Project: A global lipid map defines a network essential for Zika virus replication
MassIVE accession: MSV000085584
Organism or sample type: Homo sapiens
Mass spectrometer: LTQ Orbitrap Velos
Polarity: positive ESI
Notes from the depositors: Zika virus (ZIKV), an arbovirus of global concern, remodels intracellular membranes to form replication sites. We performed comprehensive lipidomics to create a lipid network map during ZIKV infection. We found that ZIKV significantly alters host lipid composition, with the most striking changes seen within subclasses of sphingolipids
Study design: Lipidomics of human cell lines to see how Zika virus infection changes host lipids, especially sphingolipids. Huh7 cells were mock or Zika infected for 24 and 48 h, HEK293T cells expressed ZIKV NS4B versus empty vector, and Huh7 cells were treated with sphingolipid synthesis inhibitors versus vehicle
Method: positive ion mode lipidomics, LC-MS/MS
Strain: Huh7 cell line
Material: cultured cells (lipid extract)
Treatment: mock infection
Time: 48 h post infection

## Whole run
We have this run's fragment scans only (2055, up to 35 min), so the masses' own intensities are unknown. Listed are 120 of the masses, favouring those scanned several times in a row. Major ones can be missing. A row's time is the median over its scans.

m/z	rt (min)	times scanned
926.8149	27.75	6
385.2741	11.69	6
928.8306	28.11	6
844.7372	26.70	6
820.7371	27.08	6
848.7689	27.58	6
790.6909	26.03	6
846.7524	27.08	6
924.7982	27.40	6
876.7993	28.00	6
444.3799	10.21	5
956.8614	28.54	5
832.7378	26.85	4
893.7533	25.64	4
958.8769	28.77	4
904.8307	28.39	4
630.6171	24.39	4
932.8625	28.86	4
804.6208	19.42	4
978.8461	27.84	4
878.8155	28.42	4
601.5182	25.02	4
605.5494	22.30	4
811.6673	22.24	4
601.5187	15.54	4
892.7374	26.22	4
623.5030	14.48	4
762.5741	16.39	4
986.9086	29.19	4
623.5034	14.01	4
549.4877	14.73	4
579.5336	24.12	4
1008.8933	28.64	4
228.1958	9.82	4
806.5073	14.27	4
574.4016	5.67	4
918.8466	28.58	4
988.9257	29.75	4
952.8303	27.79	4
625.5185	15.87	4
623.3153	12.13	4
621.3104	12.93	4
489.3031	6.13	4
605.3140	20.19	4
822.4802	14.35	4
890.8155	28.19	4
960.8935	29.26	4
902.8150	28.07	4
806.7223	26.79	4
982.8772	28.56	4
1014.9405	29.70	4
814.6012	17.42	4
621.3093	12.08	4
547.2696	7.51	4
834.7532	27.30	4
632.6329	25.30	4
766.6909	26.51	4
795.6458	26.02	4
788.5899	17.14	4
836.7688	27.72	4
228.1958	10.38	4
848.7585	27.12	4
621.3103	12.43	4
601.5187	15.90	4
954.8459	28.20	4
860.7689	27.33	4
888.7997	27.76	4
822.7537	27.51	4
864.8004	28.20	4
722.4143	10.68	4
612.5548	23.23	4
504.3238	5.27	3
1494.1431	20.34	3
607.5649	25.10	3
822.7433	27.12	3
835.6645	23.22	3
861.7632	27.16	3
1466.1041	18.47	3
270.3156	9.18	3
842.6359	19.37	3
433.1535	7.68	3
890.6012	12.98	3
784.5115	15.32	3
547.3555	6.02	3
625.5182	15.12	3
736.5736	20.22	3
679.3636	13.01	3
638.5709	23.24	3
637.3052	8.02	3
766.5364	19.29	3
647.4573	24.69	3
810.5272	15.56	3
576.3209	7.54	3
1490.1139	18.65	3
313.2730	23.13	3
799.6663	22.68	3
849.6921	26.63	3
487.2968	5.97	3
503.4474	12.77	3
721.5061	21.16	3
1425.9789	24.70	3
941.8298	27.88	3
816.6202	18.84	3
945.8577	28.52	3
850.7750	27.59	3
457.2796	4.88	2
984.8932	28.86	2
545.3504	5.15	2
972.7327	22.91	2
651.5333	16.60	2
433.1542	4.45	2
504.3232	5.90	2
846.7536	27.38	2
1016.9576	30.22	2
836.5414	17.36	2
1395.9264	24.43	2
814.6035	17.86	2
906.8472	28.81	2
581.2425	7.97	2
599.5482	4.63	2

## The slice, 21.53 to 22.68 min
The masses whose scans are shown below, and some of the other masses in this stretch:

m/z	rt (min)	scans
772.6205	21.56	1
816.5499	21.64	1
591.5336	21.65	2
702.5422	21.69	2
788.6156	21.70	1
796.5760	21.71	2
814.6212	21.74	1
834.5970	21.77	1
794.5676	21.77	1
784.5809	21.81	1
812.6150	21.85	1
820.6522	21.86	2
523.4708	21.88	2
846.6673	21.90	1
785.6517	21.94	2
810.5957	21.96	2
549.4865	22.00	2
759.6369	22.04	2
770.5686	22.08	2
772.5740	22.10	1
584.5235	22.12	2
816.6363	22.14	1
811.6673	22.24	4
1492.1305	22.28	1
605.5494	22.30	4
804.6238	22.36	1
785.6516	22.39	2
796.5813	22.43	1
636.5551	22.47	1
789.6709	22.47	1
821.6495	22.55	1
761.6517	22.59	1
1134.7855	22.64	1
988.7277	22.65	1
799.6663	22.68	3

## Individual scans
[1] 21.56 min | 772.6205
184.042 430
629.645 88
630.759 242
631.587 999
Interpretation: Tentative composition C44H87NO7P+.

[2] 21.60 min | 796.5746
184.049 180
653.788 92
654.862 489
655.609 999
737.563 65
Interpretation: Tentative composition C45H81NO8P+. The selected precursor is its M+2 isotope peak.

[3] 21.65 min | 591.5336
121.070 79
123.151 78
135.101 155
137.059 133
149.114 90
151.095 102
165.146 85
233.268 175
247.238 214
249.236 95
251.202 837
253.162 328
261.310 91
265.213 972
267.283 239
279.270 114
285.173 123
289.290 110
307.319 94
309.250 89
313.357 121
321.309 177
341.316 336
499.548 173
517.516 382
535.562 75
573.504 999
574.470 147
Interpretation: The ion is C38H71O4+. A better scan would help confirm this.

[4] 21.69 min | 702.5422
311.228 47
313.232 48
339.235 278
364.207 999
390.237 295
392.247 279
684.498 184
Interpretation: The ion is C39H77NO7P+. A better scan would help confirm this.

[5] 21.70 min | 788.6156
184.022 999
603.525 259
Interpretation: Tentative composition C44H87NO8P+.

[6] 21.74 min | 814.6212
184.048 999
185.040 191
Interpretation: Tentative composition C46H87NO8P+. The selected precursor is its M+2 isotope peak.

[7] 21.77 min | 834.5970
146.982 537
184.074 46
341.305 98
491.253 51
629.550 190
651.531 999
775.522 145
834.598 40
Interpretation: Tentative composition C46H86NNaO8P+. (p = 0.59). Likely class: Glycerophospholipids.
Peaks:
- 146.982 C2H5NaO4P+
- 341.305 C21H41O3+
- 491.253 C25H41NaO6P+
- 775.522 C43H77NaO8P+ (C3H9N lost)
- 834.598 C46H86NNaO8P+ precursor

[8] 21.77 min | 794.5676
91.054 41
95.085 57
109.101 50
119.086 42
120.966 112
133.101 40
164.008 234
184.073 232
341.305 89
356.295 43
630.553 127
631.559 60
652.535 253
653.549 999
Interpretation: The ion is C45H81NO8P+.

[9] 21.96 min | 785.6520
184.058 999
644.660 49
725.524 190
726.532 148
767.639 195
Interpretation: The ion is C45H90N2O6P+. A better scan would help confirm this. Some main peaks are unassigned, so the spectrum may be mixed.

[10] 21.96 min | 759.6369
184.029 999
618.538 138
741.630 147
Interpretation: The ion is C43H88N2O6P+. A better scan would help confirm this.

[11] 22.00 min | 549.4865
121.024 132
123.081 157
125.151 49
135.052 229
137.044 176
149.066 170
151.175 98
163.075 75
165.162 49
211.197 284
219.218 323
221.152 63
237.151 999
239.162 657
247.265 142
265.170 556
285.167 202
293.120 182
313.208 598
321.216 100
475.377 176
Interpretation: The ion is C35H65O4+. A better scan would help confirm this.

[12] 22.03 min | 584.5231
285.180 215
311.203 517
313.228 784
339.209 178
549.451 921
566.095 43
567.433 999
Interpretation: The ion is C35H70NO5+. A better scan would help confirm this. Some main peaks are unassigned, so the spectrum may be mixed.

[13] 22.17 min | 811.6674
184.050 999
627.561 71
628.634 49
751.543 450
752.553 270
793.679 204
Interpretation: Probably SM 42:3;O2, C47H91N2O6P, as [M+H]+. A better scan would help confirm this. (p = 0.80).
Peaks:
- 627.561 C37H76N2O3P+ (C10H16O3 lost)

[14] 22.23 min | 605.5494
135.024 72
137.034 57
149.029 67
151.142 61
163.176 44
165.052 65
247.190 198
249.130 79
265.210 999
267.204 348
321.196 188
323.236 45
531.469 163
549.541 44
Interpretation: The ion is C39H73O4+. A better scan would help confirm this.

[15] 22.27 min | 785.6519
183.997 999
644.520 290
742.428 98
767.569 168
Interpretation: Tentative composition C45H90N2O6P+. Some main peaks are unassigned, so the spectrum may be mixed.

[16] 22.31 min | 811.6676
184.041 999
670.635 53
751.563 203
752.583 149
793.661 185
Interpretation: Tentative composition C47H92N2O6P+. A better scan would help confirm this.

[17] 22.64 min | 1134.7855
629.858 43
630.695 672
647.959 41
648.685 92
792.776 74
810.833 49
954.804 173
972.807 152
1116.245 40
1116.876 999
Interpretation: Tentative composition C60H112NO18+. A better scan would help confirm this.

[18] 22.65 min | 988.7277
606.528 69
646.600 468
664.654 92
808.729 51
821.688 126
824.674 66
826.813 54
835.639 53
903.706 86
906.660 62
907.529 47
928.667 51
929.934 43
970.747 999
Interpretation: Tentative composition C54H102NO14+. This ion alone may not settle the call.

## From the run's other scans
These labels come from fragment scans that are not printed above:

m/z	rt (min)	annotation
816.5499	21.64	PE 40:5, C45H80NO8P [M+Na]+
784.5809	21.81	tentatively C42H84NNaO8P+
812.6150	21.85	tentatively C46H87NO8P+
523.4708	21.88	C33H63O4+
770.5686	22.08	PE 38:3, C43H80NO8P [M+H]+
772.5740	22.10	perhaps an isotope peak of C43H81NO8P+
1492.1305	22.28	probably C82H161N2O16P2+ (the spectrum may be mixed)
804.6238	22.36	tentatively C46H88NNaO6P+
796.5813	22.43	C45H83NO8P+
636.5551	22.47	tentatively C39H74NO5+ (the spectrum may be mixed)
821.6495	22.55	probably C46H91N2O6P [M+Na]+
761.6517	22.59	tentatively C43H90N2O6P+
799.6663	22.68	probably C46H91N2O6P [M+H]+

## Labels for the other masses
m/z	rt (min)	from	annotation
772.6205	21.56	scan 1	tentatively C44H87NO7P+
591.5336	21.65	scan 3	probably C38H71O4+
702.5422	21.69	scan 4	probably C39H77NO7P+
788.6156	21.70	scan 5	tentatively C44H87NO8P+
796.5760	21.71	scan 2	perhaps an isotope peak of C45H81NO8P+
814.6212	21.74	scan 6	perhaps an isotope peak of C46H87NO8P+
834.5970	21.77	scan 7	tentatively C46H86NNaO8P+
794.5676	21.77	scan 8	probably C45H81NO8P+
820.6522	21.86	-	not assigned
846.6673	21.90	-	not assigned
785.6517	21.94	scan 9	probably C45H90N2O6P+ (the spectrum may be mixed)
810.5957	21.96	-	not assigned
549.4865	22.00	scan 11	probably C35H65O4+
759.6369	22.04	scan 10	probably C43H88N2O6P+
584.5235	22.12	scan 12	probably C35H70NO5+ (the spectrum may be mixed)
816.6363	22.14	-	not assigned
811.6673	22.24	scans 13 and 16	likely SM 42:3;O2, C47H91N2O6P [M+H]+
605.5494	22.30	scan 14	probably C39H73O4+
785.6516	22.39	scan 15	tentatively C45H90N2O6P+ (the spectrum may be mixed)
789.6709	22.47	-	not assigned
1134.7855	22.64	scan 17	tentatively C60H112NO18+
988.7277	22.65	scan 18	tentatively C54H102NO14+